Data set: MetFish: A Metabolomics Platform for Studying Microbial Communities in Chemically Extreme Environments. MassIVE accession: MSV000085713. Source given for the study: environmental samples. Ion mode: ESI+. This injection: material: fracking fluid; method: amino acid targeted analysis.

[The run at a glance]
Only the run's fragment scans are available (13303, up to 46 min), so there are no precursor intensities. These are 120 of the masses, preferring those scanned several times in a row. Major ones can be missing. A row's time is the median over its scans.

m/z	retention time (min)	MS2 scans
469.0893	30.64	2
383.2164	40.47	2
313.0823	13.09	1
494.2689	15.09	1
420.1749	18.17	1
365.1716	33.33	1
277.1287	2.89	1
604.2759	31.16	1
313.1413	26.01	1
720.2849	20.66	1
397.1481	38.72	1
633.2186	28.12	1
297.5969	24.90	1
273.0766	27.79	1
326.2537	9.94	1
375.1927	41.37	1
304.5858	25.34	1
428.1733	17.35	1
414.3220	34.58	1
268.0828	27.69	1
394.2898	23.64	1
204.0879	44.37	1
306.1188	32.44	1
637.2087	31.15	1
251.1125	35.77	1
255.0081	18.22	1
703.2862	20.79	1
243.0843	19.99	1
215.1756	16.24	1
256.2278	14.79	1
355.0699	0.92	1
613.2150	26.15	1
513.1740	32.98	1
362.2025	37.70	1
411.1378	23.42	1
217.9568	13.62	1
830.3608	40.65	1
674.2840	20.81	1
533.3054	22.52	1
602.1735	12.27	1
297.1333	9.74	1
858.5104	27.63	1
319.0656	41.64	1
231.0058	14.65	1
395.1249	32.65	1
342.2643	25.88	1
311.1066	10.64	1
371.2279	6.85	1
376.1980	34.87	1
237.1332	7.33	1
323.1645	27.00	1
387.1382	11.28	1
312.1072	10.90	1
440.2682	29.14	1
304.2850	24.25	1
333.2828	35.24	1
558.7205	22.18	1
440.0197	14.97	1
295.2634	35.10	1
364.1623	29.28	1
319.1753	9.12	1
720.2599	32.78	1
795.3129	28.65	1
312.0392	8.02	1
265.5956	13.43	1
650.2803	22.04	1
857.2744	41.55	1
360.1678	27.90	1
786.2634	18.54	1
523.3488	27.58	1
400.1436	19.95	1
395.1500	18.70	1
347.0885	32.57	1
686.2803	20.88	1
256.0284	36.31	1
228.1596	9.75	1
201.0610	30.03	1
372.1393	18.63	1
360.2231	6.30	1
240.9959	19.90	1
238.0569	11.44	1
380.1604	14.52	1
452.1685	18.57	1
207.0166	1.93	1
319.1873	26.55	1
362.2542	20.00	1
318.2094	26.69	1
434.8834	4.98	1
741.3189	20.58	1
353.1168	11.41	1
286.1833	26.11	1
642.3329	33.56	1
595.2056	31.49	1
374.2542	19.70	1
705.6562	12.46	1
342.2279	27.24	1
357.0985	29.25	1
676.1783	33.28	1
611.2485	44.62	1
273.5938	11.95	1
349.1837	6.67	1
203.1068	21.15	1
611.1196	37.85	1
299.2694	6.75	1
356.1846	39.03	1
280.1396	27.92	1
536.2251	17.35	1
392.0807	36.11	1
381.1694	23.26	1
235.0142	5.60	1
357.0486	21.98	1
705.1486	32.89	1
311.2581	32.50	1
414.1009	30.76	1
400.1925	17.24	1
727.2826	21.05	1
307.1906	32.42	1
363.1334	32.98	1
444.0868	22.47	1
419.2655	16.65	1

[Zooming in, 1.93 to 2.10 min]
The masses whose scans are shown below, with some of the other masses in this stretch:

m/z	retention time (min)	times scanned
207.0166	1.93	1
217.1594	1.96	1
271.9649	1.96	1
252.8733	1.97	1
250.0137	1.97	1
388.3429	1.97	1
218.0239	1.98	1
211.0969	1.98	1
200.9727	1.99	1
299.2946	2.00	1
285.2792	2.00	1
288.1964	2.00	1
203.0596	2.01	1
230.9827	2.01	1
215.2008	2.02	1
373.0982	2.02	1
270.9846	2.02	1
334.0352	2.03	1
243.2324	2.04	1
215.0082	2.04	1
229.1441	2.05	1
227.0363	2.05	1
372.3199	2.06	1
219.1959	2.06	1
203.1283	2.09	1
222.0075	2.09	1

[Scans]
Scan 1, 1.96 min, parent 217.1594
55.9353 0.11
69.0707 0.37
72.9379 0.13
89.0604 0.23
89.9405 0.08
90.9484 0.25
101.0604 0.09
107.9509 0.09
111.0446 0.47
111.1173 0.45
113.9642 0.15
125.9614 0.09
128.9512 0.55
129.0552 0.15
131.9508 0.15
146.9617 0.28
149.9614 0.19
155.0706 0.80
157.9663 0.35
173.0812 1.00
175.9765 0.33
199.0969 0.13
Ion formula probably C15H21O+. Some main peaks are unassigned, so the spectrum may be mixed.

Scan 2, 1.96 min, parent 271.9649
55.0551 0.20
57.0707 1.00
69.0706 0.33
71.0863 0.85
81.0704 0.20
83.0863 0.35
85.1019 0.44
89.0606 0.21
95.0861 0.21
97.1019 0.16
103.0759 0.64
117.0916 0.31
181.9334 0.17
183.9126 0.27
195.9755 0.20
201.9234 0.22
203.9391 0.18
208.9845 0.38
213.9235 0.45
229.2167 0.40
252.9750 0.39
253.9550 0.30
Losses from the precursor: H2O to 253.9550. Low-mass fragments fit 71.0863 C5H11+, 69.0706 C5H9+, 57.0707 C4H9+, 55.0551 C4H7+.

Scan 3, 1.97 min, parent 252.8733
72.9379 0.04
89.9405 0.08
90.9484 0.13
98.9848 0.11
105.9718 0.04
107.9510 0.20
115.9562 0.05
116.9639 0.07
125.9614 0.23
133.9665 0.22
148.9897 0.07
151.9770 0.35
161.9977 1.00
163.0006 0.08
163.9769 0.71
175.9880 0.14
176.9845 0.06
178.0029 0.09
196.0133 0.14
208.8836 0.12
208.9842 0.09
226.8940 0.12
Reads as inorganic or metal-containing ion.

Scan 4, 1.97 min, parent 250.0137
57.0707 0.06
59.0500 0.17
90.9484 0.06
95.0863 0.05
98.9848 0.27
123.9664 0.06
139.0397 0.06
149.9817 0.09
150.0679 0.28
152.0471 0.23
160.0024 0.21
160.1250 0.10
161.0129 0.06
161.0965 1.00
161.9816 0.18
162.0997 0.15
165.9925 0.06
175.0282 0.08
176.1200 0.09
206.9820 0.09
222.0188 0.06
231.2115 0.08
Low-mass fragments fit 139.0397 C7H7O3+, 59.0500 C3H7O+.

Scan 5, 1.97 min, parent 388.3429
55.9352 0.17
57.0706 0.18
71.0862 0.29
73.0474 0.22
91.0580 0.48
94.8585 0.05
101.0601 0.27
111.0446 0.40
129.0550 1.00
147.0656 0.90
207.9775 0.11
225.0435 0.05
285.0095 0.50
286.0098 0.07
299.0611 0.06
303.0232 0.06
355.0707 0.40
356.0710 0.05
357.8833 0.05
Likely formula C22H42O4 ([M+NH4]+, ion C22H46NO4+). Class: Fatty Acyls.
Possible structures for C22H42O4 [M+NH4]+ (probability): Di(2-ethylhexyl) adipate, CCCCC(CC)COC(=O)CCCCC(=O)OCC(CC)CCCC (0.18); 6-hexadecan-7-yloxy-6-oxohexanoic acid, CCCCCCCCCC(CCCCCC)OC(=O)CCCCC(=O)O (0.08); dioctan-2-yl hexanedioate, CCCCCCC(C)OC(=O)CCCCC(=O)OC(C)CCCCCC (0.07); Dioctyl adipate, CCCCCCCCOC(=O)CCCCC(=O)OCCCCCCCC (0.04); not listed (0.63)
Assigned peaks: 147.0656 C6H11O4+; 129.0550 C6H9O3+; 111.0446 C6H7O2+; 101.0601 C5H9O2+; 71.0862 C5H11+; 57.0706 C4H9+

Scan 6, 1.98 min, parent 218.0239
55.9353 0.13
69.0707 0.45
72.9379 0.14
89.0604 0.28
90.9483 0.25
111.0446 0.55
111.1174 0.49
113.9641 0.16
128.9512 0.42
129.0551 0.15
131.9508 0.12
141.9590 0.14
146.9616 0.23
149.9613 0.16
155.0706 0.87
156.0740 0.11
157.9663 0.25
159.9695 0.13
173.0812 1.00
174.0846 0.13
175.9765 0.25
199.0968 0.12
Losses from the precursor: C3H6 to 175.9765, C5H8 to 149.9613. Low-mass fragments fit 129.0551 C6H9O3+, 111.0446 C6H7O2+, 69.0707 C5H9+.

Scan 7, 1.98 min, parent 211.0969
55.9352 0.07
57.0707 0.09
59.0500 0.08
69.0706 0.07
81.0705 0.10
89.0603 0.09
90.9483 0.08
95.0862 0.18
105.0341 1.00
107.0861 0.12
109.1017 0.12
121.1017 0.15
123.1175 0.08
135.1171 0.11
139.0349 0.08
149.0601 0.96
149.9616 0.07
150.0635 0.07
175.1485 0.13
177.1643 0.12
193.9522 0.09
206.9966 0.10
Likely 2-(2-Hydroxyethoxy)ethyl benzoate, O=C(OCCOCCO)c1ccccc1 (C11H14O4, [M+H]+). Class: Benzene and substituted derivatives.
Possible structures for C11H14O4 [M+H]+ (probability): 2-(2-Hydroxyethoxy)ethyl benzoate, O=C(OCCOCCO)c1ccccc1 (0.71); not listed (0.29)
Assigned peaks: 149.0601 C9H9O2+ (C2H6O2 lost); 123.1175 C9H15+ (C2O4 lost); 121.1017 C9H13+ (C2H2O4 lost); 109.1017 C8H13+ (C3H2O4 lost); 107.0861 C8H11+ (C3H4O4 lost); 105.0341 C7H5O+ benzoyl; 95.0862 C7H11+ (C4H4O4 lost); 89.0603 C4H9O2+ (C7H6O2 lost); 81.0705 C6H9+ (C5H6O4 lost); 69.0706 C5H9+ (C6H6O4 lost); 59.0500 C3H7O+ (C8H8O3 lost); 57.0707 C4H9+ (C7H6O4 lost)

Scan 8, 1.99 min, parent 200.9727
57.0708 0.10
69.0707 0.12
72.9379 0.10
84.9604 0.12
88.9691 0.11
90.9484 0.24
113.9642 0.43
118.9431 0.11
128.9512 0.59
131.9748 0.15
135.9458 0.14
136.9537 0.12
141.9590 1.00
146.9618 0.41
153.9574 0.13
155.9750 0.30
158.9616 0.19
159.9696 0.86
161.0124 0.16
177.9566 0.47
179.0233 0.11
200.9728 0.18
Probably not a sample metabolite as such: iron adduct ion, FeC5H7NO4+.

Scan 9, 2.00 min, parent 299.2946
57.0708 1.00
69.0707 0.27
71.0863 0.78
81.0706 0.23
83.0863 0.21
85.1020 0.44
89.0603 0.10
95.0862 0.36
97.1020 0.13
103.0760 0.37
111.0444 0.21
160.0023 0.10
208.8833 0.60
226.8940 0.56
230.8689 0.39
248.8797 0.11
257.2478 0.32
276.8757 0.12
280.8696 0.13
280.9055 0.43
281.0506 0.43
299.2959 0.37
Likely formula C19H38O2 ([M+H]+, ion C19H39O2+).
Assigned peaks: 299.2959 C19H39O2+ (precursor); 257.2478 C16H33O2+ (C3H6 lost); 103.0760 C5H11O2+ (C14H28 lost); 97.1020 C7H13+; 95.0862 C7H11+; 85.1020 C6H13+; 83.0863 C6H11+; 81.0706 C6H9+; 71.0863 C5H11+; 69.0707 C5H9+; 57.0708 C4H9+

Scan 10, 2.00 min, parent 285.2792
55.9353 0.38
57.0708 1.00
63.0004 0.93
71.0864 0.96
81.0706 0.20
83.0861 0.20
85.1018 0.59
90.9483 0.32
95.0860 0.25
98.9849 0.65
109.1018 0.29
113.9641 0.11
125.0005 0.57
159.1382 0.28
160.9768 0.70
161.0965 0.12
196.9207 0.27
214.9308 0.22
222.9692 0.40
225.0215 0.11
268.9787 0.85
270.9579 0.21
Likely formula C18H36O2 ([M+H]+, ion C18H37O2+). Some main peaks are unassigned, so the spectrum may be mixed.

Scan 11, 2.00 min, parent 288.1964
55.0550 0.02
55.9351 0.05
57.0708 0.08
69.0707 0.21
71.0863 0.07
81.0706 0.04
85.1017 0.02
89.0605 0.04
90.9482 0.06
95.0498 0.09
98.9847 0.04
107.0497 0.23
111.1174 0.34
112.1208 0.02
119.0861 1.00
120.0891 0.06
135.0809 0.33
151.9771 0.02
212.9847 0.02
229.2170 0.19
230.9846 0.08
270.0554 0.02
Likely formula C18H22O2 ([M+NH4]+, ion C18H26NO2+).
Assigned peaks: 135.0809 C9H11O+ (C9H15NO lost); 119.0861 C9H11+ (C9H15NO2 lost); 111.1174 C8H15+ (C10H11NO2 lost); 107.0497 C7H7O+ (C11H19NO lost); 95.0498 C6H7O+ (C12H19NO lost); 71.0863 C5H11+; 69.0707 C5H9+; 57.0708 C4H9+

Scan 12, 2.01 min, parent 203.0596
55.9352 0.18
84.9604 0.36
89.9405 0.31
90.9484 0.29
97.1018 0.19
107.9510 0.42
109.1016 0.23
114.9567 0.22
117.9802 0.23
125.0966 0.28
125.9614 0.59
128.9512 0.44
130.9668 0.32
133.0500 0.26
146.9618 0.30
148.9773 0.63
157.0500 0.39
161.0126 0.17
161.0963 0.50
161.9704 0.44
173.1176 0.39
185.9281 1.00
Losses from the precursor: C3H6 to 161.0126. Low-mass fragments fit 125.0966 C8H13O+.

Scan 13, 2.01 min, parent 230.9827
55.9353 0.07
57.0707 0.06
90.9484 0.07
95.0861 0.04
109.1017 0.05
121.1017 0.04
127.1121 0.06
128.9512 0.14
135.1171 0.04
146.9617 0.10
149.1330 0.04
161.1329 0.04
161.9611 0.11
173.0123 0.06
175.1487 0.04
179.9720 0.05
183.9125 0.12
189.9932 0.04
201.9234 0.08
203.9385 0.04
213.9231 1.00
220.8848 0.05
Reads as inorganic or metal-containing ion.

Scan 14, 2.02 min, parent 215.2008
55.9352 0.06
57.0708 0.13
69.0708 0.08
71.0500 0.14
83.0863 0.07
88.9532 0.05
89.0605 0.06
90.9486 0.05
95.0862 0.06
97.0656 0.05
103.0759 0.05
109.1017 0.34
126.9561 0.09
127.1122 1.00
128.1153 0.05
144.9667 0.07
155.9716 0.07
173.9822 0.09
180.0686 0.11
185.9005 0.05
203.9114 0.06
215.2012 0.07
Likely formula C13H26O2 ([M+H]+, ion C13H27O2+).
Assigned peaks: 215.2012 C13H27O2+ (precursor); 127.1122 C8H15O+ (C5H12O lost); 109.1017 C8H13+; 103.0759 C5H11O2+ (C8H16 lost); 97.0656 C6H9O+; 95.0862 C7H11+; 83.0863 C6H11+ (C7H16O2 lost); 71.0500 C4H7O+ (C9H20O lost); 69.0708 C5H9+ (C8H18O2 lost); 57.0708 C4H9+ (C9H18O2 lost)

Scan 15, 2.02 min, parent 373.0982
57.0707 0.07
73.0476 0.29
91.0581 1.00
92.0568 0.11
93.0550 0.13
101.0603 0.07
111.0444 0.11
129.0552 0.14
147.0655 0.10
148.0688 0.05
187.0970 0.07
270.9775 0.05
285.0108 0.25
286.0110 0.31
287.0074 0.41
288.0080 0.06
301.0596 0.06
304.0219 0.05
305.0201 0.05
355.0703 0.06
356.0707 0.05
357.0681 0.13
Low-mass fragments fit 129.0552 C6H9O3+, 111.0444 C6H7O2+, 101.0603 C5H9O2+, 93.0550 C3H9O3+, 57.0707 C4H9+.

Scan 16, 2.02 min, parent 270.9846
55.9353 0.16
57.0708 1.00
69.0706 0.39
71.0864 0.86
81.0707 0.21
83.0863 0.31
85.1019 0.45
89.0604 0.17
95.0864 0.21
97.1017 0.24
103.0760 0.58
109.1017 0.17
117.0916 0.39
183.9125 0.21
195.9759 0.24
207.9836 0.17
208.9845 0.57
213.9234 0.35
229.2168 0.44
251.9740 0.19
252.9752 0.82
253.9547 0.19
Losses from the precursor: H2O to 252.9752. Low-mass fragments fit 69.0706 C5H9+, 57.0708 C4H9+.

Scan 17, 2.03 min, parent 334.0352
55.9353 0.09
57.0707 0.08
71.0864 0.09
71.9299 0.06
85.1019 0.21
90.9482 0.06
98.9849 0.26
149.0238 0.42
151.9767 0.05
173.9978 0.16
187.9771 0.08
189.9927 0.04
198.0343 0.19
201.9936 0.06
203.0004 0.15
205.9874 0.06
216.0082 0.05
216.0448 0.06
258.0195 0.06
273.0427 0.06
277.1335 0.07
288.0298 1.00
Reads as metal adduct ion.

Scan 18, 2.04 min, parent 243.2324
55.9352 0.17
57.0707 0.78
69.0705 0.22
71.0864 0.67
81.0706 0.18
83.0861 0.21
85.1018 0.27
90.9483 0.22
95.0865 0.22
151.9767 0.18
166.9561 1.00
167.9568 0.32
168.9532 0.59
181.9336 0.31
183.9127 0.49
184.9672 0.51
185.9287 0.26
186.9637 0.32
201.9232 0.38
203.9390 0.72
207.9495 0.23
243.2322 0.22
Likely formula C15H30O2 ([M+H]+, ion C15H31O2+). Some main peaks are unassigned, so the spectrum may be mixed.

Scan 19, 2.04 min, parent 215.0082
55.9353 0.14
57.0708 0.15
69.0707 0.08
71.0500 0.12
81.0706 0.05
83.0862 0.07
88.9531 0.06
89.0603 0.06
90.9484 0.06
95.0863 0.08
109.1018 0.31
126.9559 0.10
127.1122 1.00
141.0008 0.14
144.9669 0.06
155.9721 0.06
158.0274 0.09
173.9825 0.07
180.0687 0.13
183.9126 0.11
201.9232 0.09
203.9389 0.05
Not annotated.

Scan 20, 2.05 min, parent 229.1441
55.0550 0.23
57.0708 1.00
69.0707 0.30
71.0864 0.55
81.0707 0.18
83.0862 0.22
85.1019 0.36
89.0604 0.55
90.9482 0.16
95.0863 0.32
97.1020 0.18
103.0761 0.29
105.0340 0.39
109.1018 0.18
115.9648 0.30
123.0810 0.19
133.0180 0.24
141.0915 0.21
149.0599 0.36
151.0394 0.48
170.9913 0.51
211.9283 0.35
Likely formula C12H20O4 ([M+H]+, ion C12H21O4+).
Assigned peaks: 149.0599 C9H9O2+; 141.0915 C8H13O2+ (C4H8O2 lost); 123.0810 C8H11O+ (C4H10O3 lost); 109.1018 C8H13+ (C4H8O4 lost); 105.0340 C7H5O+; 103.0761 C5H11O2+ (C7H10O2 lost); 97.1020 C7H13+ (C5H8O4 lost); 95.0863 C7H11+ (C5H10O4 lost); 89.0604 C4H9O2+ (C8H12O2 lost); 85.1019 C6H13+ (C6H8O4 lost); 83.0862 C6H11+ (C6H10O4 lost); 81.0707 C6H9+ (C6H12O4 lost); 71.0864 C5H11+ (C7H10O4 lost); 69.0707 C5H9+ (C7H12O4 lost); 57.0708 C4H9+ (C8H12O4 lost); 55.0550 C4H7+ (C8H14O4 lost)

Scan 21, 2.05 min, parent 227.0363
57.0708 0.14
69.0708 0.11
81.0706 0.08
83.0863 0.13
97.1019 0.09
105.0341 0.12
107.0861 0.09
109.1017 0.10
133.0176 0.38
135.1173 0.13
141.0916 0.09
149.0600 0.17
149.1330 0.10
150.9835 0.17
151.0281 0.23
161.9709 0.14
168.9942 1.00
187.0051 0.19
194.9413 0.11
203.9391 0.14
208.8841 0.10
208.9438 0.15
Low-mass fragments fit 107.0861 C8H11+, 81.0706 C6H9+, 69.0708 C5H9+, 57.0708 C4H9+.

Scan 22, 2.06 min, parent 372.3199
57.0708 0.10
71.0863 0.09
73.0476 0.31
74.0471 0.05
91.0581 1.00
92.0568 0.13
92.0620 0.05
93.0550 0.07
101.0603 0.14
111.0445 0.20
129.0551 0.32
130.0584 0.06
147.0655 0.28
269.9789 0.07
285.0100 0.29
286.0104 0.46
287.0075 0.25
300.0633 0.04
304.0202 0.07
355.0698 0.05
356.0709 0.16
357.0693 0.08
Low-mass fragments fit 129.0551 C6H9O3+, 111.0445 C6H7O2+, 101.0603 C5H9O2+, 93.0550 C3H9O3+, 71.0863 C5H11+, 57.0708 C4H9+.

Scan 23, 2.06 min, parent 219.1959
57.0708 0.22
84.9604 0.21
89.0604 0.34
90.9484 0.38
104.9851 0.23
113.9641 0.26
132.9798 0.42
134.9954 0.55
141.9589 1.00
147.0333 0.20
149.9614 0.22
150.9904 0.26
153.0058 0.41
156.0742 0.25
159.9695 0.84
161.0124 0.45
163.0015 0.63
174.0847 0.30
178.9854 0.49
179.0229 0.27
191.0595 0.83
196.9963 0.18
Ion formula probably C12H27O3+. Some main peaks are unassigned, so the spectrum may be mixed.

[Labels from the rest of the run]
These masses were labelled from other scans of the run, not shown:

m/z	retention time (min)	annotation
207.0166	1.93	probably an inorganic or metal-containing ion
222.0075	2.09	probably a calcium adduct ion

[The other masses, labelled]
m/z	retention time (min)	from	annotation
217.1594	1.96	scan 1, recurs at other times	tentatively C15H21O+ (the spectrum may be mixed) (perhaps background, or a peak's tail)
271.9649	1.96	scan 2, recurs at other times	not assigned (perhaps background, or a peak's tail)
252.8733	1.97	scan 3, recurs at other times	probably an inorganic or metal-containing ion (perhaps background, or a peak's tail)
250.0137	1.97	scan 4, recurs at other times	not assigned (perhaps background, or a peak's tail)
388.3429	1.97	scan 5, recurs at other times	probably C22H42O4 [M+NH4]+ (perhaps background, or a peak's tail)
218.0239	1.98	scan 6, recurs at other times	not assigned (perhaps background, or a peak's tail)
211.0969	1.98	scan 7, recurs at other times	likely 2-(2-Hydroxyethoxy)ethyl benzoate, C11H14O4 [M+H]+, usually a lab contaminant (perhaps background, or a peak's tail)
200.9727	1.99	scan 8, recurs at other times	probably an iron adduct ion (perhaps background, or a peak's tail)
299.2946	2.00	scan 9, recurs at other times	probably C19H38O2 [M+H]+ (perhaps background, or a peak's tail)
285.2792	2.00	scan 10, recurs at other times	probably C18H36O2 [M+H]+ (the spectrum may be mixed) (perhaps background, or a peak's tail)
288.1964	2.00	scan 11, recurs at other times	probably C18H22O2 [M+NH4]+ (perhaps background, or a peak's tail)
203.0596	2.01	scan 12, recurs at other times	not assigned (perhaps background, or a peak's tail)
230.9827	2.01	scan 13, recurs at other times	probably an inorganic or metal-containing ion (perhaps background, or a peak's tail)
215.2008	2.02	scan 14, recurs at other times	probably C13H26O2 [M+H]+ (perhaps background, or a peak's tail)
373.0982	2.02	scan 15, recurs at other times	not assigned (perhaps background, or a peak's tail)
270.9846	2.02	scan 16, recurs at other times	not assigned (perhaps background, or a peak's tail)
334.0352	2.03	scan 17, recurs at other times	probably a metal adduct ion (perhaps background, or a peak's tail)
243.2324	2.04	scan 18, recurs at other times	probably C15H30O2 [M+H]+ (the spectrum may be mixed) (perhaps background, or a peak's tail)
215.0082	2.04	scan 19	not assigned
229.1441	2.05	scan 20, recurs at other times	probably C12H20O4 [M+H]+ (perhaps background, or a peak's tail)
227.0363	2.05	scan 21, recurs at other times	not assigned (perhaps background, or a peak's tail)
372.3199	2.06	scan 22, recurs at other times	not assigned (perhaps background, or a peak's tail)
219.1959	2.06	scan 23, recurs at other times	tentatively C12H27O3+ (the spectrum may be mixed) (perhaps background, or a peak's tail)
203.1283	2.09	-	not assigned